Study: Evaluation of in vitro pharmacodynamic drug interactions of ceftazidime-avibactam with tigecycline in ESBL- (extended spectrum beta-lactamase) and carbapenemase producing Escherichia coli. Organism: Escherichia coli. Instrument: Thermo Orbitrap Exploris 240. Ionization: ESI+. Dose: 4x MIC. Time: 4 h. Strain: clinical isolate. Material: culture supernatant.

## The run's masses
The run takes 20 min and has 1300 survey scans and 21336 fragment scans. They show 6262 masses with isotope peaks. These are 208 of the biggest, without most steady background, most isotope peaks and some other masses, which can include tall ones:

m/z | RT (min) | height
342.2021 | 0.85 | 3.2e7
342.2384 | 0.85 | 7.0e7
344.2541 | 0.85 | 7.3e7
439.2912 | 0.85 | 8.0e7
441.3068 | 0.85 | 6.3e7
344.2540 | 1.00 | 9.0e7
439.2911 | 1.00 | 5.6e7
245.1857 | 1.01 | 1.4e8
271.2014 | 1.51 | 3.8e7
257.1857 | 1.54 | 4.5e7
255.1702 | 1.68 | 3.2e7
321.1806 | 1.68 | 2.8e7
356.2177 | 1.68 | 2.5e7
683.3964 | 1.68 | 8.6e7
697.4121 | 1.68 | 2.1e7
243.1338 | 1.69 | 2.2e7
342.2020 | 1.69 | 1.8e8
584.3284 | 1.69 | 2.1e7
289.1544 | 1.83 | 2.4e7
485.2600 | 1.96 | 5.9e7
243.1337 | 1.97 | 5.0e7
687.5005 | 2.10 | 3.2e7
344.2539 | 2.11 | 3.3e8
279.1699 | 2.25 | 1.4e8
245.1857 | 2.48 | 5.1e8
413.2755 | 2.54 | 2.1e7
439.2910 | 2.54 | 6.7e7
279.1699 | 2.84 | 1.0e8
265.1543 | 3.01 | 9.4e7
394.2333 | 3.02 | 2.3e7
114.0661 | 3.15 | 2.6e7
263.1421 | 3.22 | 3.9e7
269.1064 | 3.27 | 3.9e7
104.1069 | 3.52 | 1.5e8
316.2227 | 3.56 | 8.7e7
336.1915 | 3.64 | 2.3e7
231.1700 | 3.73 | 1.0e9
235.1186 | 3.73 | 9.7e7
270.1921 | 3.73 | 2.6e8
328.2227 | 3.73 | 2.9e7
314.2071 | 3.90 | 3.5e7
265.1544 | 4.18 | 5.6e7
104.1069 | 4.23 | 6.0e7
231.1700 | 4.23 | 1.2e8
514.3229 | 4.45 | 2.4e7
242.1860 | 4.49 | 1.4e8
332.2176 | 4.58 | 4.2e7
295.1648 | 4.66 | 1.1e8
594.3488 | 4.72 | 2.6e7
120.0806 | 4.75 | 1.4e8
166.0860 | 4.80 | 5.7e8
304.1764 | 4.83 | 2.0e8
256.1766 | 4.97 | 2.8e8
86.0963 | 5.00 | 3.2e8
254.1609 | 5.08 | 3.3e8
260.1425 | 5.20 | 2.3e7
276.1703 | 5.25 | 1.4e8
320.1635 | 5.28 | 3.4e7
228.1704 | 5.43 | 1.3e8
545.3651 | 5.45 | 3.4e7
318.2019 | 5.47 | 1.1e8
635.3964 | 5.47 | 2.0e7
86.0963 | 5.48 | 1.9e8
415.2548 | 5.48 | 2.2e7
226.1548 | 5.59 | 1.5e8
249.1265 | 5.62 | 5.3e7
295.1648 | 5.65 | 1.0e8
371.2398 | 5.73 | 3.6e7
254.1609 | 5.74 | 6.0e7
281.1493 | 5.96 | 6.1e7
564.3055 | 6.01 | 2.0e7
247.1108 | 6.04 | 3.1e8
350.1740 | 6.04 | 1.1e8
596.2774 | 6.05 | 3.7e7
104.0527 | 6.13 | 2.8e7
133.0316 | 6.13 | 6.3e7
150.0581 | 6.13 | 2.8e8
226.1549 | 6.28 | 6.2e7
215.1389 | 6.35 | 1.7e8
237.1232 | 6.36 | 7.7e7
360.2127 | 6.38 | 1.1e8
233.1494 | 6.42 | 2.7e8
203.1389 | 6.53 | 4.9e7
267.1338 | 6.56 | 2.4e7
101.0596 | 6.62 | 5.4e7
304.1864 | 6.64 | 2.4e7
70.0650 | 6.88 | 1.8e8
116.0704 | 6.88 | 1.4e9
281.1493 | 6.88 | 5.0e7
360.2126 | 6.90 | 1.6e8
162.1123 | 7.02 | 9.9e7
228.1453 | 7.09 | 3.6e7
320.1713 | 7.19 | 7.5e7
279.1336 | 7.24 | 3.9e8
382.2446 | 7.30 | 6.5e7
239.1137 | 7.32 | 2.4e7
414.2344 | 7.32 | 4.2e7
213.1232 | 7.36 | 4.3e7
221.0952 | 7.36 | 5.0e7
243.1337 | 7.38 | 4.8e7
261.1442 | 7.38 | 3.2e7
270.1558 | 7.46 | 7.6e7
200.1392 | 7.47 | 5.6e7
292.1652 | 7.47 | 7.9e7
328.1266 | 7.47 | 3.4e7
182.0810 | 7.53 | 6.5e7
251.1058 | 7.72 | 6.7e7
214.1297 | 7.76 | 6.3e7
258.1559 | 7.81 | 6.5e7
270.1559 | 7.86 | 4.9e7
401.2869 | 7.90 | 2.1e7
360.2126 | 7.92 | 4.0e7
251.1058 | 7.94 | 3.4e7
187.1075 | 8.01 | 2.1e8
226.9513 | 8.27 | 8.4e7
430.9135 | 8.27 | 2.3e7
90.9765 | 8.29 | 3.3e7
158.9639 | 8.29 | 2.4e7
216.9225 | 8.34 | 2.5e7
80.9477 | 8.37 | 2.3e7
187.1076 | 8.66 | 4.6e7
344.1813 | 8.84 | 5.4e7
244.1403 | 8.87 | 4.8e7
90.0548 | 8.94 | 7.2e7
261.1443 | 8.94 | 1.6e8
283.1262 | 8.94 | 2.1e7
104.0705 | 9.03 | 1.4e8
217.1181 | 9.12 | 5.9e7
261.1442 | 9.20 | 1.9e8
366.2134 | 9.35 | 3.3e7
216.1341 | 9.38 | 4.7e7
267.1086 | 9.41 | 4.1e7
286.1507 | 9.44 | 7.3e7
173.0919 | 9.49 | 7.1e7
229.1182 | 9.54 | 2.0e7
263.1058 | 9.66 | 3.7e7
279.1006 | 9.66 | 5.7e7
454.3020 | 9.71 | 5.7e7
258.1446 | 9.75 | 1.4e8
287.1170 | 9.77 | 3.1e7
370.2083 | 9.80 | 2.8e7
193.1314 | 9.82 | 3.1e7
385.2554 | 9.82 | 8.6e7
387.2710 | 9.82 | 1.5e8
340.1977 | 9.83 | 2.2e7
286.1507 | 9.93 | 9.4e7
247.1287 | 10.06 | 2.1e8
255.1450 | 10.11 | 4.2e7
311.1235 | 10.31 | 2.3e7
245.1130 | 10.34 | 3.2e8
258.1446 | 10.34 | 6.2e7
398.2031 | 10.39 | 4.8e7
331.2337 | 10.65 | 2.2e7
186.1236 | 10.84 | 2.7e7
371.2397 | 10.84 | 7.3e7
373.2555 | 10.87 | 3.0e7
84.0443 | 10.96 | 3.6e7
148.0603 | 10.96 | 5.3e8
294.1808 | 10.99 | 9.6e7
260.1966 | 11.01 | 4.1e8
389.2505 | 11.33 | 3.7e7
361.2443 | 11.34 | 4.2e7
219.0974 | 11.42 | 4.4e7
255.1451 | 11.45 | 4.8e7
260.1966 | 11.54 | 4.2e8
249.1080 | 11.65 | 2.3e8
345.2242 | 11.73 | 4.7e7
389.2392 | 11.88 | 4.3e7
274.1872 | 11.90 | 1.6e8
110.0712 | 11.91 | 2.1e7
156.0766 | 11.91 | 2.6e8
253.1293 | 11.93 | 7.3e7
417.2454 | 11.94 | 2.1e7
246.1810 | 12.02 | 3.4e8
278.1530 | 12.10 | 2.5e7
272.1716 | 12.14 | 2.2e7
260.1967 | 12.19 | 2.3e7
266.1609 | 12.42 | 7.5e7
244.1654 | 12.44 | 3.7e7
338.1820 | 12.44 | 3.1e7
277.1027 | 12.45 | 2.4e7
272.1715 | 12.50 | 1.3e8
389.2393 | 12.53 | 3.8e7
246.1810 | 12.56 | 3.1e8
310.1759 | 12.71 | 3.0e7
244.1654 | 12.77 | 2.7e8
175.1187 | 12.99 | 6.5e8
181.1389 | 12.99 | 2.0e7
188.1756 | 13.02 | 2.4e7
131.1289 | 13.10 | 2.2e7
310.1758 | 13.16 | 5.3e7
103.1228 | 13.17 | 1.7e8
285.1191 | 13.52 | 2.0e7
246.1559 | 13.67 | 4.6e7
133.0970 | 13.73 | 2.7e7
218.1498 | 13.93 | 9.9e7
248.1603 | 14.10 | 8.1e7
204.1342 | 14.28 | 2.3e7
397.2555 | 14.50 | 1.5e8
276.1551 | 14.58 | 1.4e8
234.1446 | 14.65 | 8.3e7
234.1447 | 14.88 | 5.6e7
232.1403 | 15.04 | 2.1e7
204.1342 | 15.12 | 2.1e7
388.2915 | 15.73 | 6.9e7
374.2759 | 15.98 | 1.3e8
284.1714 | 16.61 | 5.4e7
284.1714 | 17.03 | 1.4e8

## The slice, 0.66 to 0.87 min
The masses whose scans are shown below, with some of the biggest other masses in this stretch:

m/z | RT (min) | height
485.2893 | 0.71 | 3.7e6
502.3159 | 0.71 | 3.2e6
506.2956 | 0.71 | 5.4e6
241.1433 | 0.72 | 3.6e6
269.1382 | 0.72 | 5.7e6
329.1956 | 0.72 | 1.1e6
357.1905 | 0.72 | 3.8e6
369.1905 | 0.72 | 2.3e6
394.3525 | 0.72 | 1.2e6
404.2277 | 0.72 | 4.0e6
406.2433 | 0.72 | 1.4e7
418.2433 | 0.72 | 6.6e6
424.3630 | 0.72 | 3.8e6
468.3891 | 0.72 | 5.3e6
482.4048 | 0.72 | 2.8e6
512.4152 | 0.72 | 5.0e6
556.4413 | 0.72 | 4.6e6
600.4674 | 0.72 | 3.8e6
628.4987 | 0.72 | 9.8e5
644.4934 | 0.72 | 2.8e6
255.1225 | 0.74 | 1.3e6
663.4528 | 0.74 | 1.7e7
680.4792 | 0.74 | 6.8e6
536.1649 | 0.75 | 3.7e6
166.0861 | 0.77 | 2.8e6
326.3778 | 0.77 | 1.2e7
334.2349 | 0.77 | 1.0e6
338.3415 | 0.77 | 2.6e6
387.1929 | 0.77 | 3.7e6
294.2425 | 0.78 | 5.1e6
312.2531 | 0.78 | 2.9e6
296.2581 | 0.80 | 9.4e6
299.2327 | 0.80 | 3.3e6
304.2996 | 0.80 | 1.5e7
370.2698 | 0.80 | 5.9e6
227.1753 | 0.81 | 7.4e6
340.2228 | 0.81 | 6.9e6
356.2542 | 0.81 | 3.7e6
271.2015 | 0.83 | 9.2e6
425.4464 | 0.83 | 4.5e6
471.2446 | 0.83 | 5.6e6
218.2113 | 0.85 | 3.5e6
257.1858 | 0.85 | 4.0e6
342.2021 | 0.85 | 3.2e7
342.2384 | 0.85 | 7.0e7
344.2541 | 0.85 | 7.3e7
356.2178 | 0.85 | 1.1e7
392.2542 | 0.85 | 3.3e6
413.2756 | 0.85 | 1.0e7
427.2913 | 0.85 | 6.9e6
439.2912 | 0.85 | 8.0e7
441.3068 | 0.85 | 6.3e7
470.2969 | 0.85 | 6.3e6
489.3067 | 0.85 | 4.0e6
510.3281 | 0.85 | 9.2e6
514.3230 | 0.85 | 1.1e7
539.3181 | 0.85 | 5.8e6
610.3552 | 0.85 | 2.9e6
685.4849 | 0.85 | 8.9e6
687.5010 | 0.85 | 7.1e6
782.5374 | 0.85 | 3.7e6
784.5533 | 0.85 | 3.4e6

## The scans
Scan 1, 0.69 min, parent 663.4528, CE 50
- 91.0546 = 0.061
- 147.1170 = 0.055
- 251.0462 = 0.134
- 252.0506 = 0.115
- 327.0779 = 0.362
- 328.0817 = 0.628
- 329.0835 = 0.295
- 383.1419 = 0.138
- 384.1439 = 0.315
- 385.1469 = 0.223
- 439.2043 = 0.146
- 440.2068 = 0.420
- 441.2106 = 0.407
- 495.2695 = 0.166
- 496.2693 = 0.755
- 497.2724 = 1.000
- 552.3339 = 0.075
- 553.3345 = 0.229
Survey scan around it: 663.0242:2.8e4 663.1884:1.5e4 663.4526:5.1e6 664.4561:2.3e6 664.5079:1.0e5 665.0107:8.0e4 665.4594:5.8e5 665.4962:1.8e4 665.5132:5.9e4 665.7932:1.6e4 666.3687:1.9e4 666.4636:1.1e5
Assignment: Ion C42H64O4P+, likely [M+H]+ of C42H63O4P; structure open. Some main peaks are unassigned, so the spectrum may be mixed.

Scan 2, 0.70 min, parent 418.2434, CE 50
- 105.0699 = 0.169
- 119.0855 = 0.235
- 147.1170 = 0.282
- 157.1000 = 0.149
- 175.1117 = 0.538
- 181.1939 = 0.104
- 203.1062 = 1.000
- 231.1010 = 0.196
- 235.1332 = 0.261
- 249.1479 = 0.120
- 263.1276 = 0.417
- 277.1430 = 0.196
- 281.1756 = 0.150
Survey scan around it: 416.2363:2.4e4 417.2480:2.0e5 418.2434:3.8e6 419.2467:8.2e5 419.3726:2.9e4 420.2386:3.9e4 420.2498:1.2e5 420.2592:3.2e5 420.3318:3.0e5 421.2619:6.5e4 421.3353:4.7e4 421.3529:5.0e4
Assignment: Ion C20H36NO8+, likely [M+NH4]+ of C20H32O8; structure open. Estimated probability 0.81.

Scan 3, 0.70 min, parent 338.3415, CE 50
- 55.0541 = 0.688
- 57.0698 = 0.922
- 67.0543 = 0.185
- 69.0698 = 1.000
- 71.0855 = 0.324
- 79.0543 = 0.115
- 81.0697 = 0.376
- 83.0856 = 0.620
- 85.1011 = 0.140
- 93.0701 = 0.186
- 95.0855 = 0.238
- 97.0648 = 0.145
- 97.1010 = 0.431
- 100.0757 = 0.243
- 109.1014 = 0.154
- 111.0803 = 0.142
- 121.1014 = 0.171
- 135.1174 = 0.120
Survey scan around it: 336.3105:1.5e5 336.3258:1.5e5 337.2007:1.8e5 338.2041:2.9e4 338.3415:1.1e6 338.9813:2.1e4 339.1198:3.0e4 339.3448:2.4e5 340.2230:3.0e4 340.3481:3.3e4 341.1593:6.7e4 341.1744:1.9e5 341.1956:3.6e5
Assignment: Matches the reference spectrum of FA 22:1 amide: C22H43NO, ion [M+H]+. Compound class: fatty acid amide.

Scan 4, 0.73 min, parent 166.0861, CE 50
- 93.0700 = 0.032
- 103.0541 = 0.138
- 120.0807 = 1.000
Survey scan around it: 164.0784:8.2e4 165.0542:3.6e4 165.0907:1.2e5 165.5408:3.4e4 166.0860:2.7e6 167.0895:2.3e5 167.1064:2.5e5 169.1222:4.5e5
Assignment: C9H11NO2, seen as [M+H]+. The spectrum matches Phenylalanine, NC(Cc1ccccc1)C(=O)O (MSI level 2). Compound class: Carboxylic acids and derivatives.

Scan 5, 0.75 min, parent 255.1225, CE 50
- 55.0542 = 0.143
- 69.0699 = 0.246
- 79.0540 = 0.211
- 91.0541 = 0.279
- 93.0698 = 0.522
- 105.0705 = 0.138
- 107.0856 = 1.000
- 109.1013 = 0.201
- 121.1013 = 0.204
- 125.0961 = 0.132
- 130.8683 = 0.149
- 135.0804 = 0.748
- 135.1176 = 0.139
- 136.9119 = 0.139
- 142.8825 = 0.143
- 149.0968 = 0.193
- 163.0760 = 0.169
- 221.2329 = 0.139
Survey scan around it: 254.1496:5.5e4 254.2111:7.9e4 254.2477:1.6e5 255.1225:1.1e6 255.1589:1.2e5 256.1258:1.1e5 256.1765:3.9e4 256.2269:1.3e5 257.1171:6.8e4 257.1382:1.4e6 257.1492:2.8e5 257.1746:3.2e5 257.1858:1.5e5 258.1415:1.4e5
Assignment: Neutral losses: C6H10O5 to 93.0698. Ion C13H19O5+, likely [M+H]+ of C13H18O5; structure open. Estimated probability 0.78.
Structure candidates for C13H18O5 [M+H]+, most likely first:
- CC1CCC2CC(=O)OC3OC4CCC1C23OO4: 18%
- CC12CCC3CCCC4CC(=O)OC(O1)C34OO2: 4%
- none of these: 78%

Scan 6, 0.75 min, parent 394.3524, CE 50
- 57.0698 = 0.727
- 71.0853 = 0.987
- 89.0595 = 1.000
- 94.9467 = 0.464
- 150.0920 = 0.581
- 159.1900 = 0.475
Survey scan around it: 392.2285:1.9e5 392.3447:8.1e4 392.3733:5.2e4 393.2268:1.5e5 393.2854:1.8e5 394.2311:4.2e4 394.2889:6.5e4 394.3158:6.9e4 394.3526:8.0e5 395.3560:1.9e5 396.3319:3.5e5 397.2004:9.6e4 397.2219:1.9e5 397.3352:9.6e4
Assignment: Composition C21H48NO5+; not identified further. This ion alone may not settle the call. Estimated probability 0.96.

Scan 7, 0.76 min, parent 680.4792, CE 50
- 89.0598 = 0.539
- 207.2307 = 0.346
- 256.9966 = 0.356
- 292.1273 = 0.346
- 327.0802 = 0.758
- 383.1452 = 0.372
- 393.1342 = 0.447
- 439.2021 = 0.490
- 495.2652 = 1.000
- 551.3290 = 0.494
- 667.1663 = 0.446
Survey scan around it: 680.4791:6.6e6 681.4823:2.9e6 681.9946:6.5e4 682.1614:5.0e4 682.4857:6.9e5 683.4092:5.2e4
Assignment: Composition C42H67NO4P+; not identified further. This ion alone may not settle the call.

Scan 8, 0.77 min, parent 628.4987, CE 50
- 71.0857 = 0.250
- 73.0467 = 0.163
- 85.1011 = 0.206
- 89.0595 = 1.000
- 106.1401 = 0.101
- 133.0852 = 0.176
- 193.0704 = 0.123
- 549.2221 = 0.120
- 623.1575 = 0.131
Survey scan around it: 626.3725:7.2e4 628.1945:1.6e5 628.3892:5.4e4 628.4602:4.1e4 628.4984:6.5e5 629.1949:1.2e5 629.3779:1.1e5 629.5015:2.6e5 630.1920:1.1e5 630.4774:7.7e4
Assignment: Assigned product ions: 193.0704 C7H13O6+, 133.0852 C6H13O3+, 89.0595 C4H9O2+, 85.1011 C6H13+, 71.0857 C5H11+. Ion C32H70NO10+, likely [M+NH4]+ of C32H66O10; structure open. Estimated probability 0.86. Class: Organooxygen compounds.
Structure candidates for C32H66O10 [M+NH4]+, most likely first:
- CCCCCCCCCCCCCCOCCOCCOCCOCCOCCOCCOCCOCCOCCO: 48%
- CCCCCCCCCCCCOCCOCCOCCOCCOCCOCCOCCOCCOCCOCC: 12%
- CCCCCCCCCCCCOCC(C)OCC(C)OCCOCCOCCOCCOCCOCCOCCO: 3%
- none of these: 37%

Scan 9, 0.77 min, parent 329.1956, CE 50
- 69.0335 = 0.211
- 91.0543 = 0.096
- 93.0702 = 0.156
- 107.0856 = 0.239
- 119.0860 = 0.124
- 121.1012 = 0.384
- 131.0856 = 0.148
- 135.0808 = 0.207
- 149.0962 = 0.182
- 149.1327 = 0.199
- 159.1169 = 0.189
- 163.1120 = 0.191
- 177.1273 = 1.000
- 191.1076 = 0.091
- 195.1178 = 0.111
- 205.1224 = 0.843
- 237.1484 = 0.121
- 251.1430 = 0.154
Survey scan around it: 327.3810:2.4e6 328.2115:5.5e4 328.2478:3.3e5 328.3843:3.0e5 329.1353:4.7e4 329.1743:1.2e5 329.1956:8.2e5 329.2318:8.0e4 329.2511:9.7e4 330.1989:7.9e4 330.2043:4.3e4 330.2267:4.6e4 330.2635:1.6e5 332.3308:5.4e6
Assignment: Fragment formulas: 177.1273 C12H17O+, 121.1012 C9H13+, 107.0856 C8H11+, 69.0335 C4H5O+. Ion C17H29O6+, likely [M+H]+ of C17H28O6; structure open. Estimated probability 0.94.

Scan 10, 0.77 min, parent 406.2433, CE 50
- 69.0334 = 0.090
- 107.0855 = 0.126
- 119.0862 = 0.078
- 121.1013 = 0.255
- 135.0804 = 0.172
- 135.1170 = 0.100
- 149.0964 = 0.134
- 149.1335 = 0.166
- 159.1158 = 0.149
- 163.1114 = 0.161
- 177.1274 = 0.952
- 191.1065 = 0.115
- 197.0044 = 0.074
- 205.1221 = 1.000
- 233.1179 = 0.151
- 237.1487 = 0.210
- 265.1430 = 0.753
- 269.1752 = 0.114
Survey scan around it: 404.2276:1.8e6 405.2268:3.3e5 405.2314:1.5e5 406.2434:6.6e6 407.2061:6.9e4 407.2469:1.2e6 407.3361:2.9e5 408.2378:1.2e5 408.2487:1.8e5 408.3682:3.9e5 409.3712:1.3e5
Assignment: Peaks explained: 205.1221 C13H17O2+, 177.1274 C12H17O+, 121.1013 C9H13+. Ion C19H36NO8+, likely [M+NH4]+ of C19H32O8; structure open. Estimated probability 0.76. Class: Carboxylic acids and derivatives.

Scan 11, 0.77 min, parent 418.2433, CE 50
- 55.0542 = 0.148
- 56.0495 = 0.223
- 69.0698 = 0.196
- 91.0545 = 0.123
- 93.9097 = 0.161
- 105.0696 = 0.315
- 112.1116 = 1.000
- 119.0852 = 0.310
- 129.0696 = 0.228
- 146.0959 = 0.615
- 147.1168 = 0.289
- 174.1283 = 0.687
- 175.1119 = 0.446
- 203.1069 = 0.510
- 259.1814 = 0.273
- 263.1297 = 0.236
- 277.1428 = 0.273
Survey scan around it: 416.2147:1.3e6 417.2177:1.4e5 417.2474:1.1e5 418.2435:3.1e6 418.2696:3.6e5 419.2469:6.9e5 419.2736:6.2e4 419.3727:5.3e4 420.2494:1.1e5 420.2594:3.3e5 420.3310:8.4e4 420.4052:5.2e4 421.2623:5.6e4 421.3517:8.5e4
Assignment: Best ion formula, uncertain: C20H36NO8+. A better scan would help confirm this. Estimated probability 0.82.

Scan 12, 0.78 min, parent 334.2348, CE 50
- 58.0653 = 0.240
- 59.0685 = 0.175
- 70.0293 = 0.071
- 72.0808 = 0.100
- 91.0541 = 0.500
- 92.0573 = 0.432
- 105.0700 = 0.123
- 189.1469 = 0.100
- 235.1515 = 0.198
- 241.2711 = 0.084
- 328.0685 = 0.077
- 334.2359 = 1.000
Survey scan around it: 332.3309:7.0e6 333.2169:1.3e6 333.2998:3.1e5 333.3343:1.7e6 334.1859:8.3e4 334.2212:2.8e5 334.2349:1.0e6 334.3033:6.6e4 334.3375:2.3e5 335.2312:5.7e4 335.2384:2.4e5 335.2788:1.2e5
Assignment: Best ion formula, uncertain: C18H33NNaO3+.

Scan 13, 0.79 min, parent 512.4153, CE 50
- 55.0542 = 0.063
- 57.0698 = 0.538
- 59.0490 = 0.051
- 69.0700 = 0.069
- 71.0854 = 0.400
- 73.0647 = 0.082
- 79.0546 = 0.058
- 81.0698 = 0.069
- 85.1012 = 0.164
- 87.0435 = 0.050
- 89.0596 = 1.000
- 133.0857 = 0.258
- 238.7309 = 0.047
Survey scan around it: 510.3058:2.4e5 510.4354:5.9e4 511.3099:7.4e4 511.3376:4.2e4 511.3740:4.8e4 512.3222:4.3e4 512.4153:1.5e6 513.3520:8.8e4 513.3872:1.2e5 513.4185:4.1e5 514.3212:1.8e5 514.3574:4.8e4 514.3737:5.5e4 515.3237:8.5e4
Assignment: Peaks explained: 89.0596 C4H9O2+, 71.0854 C5H11+, 57.0698 C4H9+. [M+NH4]+ of C26H54O8; a weak lead is Dodecylheptaglycol, CCCCCCCCCCCCOCCOCCOCCOCCOCCOCCOCCO or something close to it. Estimated probability 0.52. Class: Organooxygen compounds.

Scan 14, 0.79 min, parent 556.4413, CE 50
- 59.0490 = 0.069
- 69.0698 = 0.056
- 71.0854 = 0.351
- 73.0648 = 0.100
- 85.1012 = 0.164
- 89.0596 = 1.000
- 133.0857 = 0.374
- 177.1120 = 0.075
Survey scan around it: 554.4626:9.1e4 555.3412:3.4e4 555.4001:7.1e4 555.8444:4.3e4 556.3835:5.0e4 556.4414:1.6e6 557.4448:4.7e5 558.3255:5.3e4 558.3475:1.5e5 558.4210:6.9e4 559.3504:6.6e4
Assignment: Likely Octaethylene glycol monododecyl ether, CCCCCCCCCCCCOCCOCCOCCOCCOCCOCCOCCOCCO or a close isomer (C28H58O9, [M+NH4]+). Estimated probability 0.73. Class: Organooxygen compounds.

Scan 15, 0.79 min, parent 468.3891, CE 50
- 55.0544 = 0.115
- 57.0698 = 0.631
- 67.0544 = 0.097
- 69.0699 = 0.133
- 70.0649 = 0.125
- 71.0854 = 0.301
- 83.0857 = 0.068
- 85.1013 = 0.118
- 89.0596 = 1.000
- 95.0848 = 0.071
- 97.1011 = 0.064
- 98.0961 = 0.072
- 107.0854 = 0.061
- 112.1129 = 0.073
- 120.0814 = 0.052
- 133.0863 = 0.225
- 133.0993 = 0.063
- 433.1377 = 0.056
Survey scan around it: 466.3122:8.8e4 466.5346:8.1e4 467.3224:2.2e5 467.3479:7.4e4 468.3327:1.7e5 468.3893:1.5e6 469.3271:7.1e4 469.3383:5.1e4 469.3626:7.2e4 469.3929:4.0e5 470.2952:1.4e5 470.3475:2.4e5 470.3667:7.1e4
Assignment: Fragments: 71.0854 C5H11+, 57.0698 C4H9+. Ion C24H54NO7+, likely [M+NH4]+ of C24H50O7; structure open. Estimated probability 0.76.
Structure candidates for C24H50O7 [M+NH4]+, most likely first:
- Hexaethylene glycol monododecyl ether, CCCCCCCCCCCCOCCOCCOCCOCCOCCOCCO: 49%
- none of these: 51%

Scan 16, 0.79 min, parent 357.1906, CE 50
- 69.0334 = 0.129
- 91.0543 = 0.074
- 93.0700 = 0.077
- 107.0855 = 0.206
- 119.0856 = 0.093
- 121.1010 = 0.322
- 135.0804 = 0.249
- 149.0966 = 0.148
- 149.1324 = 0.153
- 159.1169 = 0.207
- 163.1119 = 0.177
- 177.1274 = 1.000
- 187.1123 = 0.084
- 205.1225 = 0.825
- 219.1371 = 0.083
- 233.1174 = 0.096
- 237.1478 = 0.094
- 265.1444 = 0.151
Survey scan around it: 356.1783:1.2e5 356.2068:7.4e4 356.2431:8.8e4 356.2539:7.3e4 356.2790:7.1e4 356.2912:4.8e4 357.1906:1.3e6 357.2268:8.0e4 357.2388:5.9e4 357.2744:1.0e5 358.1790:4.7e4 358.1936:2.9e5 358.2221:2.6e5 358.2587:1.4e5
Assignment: Neutral losses: C6H12O6 to 177.1274. Ion C18H29O7+, likely [M+H]+ of C18H28O7; structure open. Estimated probability 0.85.

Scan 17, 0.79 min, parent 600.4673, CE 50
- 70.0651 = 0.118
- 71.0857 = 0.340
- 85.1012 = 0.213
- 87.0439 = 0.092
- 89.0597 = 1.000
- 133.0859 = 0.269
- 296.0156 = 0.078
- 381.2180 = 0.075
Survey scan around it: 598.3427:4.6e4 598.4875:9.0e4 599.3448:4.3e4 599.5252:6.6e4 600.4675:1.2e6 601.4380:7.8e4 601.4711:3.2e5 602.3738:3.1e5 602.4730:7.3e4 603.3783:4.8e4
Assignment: Peaks explained: 133.0859 C6H13O3+, 89.0597 C4H9O2+, 71.0857 C5H11+. Likely Polidocanol, CCCCCCCCCCCCOCCOCCOCCOCCOCCOCCOCCOCCOCCO or a close isomer (C30H62O10, [M+NH4]+). Estimated probability 0.74. Class: Organooxygen compounds.

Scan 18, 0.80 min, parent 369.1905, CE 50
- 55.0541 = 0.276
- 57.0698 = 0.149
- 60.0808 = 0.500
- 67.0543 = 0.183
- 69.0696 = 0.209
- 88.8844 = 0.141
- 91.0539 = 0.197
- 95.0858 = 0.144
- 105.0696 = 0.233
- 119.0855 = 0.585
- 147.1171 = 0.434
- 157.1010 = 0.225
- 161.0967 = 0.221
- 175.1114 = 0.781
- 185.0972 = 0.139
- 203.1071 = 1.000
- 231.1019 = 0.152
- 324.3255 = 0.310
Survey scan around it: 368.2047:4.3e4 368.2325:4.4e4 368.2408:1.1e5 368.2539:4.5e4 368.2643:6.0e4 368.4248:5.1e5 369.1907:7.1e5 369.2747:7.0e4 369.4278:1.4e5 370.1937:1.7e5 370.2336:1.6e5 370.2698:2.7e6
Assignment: Ion C19H29O7+, likely [M+H]+ of C19H28O7; structure open. A better scan would help confirm this. Estimated probability 0.87.

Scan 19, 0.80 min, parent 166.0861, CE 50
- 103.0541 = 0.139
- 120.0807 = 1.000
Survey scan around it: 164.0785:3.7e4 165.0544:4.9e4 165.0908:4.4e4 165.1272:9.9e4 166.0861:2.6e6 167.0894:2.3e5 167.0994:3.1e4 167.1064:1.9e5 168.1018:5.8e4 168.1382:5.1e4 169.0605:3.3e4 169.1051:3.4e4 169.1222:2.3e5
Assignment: [M+H]+, C9H11NO2, NC(Cc1ccccc1)C(=O)O, Phenylalanine [level 2]. Class: Carboxylic acids and derivatives.

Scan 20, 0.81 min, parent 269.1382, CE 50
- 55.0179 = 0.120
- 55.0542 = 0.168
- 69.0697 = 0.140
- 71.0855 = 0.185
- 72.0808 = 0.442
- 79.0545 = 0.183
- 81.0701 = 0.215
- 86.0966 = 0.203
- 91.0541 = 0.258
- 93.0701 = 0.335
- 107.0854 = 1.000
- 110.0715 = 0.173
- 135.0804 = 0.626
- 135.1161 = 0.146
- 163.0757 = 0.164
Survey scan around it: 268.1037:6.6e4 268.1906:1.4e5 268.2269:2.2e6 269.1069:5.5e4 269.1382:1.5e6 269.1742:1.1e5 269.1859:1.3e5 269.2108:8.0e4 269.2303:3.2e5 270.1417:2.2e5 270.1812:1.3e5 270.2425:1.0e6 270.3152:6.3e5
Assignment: Neutral losses: C6H10O5 to 107.0854. Fragments with one fitting formula: 135.0804 C9H11O+, 107.0854 C8H11+, 93.0701 C7H9+, 91.0541 C7H7+, 72.0808 C4H10N+. Possible markers: 91.0541 (benzyl or tropylium).

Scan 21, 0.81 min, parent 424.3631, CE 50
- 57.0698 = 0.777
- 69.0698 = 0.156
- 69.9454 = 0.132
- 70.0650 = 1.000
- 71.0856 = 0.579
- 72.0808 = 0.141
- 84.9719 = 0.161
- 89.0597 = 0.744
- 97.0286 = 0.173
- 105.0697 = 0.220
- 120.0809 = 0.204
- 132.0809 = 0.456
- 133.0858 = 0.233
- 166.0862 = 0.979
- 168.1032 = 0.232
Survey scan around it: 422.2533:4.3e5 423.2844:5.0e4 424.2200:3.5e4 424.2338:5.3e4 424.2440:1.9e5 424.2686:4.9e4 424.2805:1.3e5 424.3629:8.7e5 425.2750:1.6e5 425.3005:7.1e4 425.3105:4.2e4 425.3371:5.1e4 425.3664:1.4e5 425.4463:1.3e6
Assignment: Best ion formula, uncertain: C22H50NO6+. Estimated probability 0.81. Class: Organooxygen compounds. A better scan would help confirm this.

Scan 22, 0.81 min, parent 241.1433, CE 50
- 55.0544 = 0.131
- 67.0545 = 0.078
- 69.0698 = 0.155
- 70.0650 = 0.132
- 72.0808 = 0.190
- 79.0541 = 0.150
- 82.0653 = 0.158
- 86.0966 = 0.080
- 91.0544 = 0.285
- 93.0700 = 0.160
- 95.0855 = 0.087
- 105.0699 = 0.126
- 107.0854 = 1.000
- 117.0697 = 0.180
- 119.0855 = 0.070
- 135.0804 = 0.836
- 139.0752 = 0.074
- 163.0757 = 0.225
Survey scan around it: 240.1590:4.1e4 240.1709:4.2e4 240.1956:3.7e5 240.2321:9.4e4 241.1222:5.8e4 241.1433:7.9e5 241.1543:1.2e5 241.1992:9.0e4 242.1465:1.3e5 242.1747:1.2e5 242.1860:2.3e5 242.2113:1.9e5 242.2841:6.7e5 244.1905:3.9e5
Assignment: Fragments with one fitting formula: 135.0804 C9H11O+, 107.0854 C8H11+, 93.0700 C7H9+, 91.0544 C7H7+, 72.0808 C4H10N+. Possible markers: 91.0544 (benzyl or tropylium).

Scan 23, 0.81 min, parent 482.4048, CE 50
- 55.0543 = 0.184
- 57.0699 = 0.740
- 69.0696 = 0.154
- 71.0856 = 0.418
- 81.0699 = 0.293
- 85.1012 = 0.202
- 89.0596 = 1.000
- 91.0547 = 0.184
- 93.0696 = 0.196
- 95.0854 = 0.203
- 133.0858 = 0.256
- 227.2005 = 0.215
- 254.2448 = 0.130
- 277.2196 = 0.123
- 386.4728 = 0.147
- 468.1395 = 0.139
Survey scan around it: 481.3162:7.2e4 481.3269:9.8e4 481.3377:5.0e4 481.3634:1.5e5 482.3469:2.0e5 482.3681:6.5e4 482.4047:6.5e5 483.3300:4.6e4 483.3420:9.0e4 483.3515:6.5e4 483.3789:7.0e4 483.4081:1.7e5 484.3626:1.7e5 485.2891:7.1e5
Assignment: Peaks explained: 227.2005 C14H27O2+, 81.0699 C6H9+, 71.0856 C5H11+, 57.0699 C4H9+. [M+NH4]+ of C25H52O7; a weak lead is CCCCCCCCCCCCCOCCOCCOCCOCCOCCOCCO or something close to it. Estimated probability 0.51. Class: Organooxygen compounds.
Structure candidates for C25H52O7 [M+NH4]+, most likely first:
- CCCCCCCCCCCCCOCCOCCOCCOCCOCCOCCO: 37%
- CC(C)CCCCCCCCCCOCCOCCOCCOCCOCCOCCO: 5%
- none of these: 58%

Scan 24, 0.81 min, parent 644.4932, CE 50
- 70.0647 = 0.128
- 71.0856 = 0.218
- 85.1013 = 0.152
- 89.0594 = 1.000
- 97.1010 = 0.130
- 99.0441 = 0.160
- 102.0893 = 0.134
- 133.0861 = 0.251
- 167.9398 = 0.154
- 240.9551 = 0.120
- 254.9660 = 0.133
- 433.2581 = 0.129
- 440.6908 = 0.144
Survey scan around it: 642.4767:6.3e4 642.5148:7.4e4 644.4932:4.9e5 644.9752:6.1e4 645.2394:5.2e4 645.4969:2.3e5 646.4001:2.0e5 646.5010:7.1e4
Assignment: Peaks explained: 133.0861 C6H13O3+, 89.0594 C4H9O2+, 71.0856 C5H11+. [M+NH4]+ of C32H66O11; a weak lead is CCCCCCCCCCCCOCCOCCOCCOCCOCCOCCOCCOCCOCCOCCO or something close to it. Estimated probability 0.57. Class: Organooxygen compounds.

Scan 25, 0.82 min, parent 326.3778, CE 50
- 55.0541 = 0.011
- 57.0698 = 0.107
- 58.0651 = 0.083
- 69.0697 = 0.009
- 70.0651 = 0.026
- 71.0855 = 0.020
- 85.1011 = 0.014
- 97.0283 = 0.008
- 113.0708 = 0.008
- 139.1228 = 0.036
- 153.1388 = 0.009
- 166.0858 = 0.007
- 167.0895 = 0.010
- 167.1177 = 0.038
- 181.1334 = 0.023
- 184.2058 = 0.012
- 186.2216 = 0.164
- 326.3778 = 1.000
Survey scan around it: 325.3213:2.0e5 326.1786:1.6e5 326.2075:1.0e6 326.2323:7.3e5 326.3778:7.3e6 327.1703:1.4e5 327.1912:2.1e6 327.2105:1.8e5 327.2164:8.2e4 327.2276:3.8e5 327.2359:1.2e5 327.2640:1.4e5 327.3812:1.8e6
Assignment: Didecyl-dimethylammonium, CCCCCCCCCC[N+](C)(C)CCCCCCCCCC or a close isomer (C22H48N, [M]+). Estimated probability 0.92. Class: Organonitrogen compounds.

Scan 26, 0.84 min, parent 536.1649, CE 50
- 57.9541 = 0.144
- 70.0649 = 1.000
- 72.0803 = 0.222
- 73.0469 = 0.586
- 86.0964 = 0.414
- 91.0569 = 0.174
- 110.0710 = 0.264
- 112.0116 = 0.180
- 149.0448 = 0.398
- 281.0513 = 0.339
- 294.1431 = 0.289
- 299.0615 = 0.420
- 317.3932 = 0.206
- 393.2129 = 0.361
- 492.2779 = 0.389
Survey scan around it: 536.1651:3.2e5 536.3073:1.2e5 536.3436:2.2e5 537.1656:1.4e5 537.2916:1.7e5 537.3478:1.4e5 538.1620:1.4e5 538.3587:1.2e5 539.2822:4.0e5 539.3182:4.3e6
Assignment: Fragments with one fitting formula: 149.0448 C5H9O5+, 110.0710 C5H8N3+, 86.0964 C5H12N+, 72.0803 C4H10N+, 70.0649 C4H8N+. Possible markers: 110.0710 (histidine immonium), 86.0964 (leucine or isoleucine immonium), 70.0649 (proline immonium). The spectrum may be mixed.

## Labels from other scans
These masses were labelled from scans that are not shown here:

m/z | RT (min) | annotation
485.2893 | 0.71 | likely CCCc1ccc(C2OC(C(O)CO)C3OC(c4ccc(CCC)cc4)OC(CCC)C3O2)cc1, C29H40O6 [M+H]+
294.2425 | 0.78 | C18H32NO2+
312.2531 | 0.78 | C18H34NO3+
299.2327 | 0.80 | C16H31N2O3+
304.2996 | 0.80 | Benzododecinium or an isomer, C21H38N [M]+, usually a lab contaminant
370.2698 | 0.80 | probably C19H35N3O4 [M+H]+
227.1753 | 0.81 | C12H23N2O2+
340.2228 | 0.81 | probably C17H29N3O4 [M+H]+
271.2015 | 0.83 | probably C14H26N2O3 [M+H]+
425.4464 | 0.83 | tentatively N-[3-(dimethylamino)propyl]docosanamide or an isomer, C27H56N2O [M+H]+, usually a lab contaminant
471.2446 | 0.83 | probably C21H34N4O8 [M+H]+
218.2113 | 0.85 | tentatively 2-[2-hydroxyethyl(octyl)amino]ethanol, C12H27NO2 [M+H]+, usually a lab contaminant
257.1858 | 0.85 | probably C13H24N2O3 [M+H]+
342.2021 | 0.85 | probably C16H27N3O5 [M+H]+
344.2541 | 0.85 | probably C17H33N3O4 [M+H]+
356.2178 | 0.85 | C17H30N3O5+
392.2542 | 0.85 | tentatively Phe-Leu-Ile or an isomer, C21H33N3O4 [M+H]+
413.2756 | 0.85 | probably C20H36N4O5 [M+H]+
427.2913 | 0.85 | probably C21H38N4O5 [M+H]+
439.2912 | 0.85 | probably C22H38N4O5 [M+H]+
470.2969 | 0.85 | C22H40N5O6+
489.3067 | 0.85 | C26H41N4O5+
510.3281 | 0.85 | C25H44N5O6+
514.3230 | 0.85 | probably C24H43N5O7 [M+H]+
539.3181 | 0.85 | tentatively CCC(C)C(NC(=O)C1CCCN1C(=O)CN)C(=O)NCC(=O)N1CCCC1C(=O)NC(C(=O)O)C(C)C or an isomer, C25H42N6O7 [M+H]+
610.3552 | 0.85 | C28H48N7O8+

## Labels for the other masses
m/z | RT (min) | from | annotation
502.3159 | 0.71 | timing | probably [M+NH4]+ of the molecule that gives 485.2893 (C29H40O6)
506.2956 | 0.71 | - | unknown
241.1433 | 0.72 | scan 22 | unknown
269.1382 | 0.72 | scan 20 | unknown
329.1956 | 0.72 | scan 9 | probably C17H28O6 [M+H]+
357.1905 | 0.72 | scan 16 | probably C18H28O7 [M+H]+
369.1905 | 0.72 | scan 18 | probably C19H28O7 [M+H]+
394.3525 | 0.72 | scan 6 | probably C21H48NO5+
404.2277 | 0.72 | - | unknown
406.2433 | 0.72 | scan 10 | probably C19H32O8 [M+NH4]+
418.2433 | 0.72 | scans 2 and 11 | probably C20H32O8 [M+NH4]+
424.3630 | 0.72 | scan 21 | tentatively C22H50NO6+, in a PEG-type series, so probably a contaminant
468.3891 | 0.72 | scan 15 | probably C24H50O7 [M+NH4]+, in a PEG-type series, so probably a contaminant
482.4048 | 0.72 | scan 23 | tentatively CCCCCCCCCCCCCOCCOCCOCCOCCOCCOCCO or an isomer, C25H52O7 [M+NH4]+, usually a lab contaminant
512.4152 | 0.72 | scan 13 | tentatively Dodecylheptaglycol or an isomer, C26H54O8 [M+NH4]+, usually a lab contaminant
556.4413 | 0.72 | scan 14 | likely Octaethylene glycol monododecyl ether or an isomer, C28H58O9 [M+NH4]+, usually a lab contaminant
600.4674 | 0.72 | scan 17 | likely Polidocanol or an isomer, C30H62O10 [M+NH4]+, usually a lab contaminant
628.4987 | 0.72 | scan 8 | probably C32H66O10 [M+NH4]+
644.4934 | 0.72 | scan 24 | tentatively CCCCCCCCCCCCOCCOCCOCCOCCOCCOCCOCCOCCOCCOCCO or an isomer, C32H66O11 [M+NH4]+, usually a lab contaminant
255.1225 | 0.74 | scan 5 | probably C13H18O5 [M+H]+
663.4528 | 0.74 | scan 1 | probably C42H63O4P [M+H]+ (the spectrum may be mixed)
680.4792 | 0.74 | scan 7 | probably C42H67NO4P+
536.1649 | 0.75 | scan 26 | unknown
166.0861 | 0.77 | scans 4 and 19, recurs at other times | putatively Phenylalanine, C9H11NO2 [M+H]+ (perhaps background, or a peak's tail)
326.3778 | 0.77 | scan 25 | Didecyl-dimethylammonium or an isomer, C22H48N [M]+, usually a lab contaminant
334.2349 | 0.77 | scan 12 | tentatively C18H33NNaO3+
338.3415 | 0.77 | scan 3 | putatively FA 22:1 amide, C22H43NO [M+H]+, usually a lab contaminant
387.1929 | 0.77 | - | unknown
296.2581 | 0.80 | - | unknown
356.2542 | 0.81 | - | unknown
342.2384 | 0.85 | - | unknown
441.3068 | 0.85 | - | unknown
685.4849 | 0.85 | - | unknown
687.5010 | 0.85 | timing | probably [2M+H]+ of the molecule that gives 344.2541 (C17H33N3O4)
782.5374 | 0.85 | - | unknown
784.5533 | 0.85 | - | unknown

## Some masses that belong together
- At 0.71 min, 2 masses probably come from one molecule, likely CCCc1ccc(C2OC(C(O)CO)C3OC(c4ccc(CCC)cc4)OC(CCC)C3O2)cc1 (C29H40O6): 485.2893 [M+H]+ and 502.3159 [M+NH4]+.
- At 0.85 min, 2 masses probably come from one molecule, C17H33N3O4: 344.2541 [M+H]+ and 687.5010 [2M+H]+.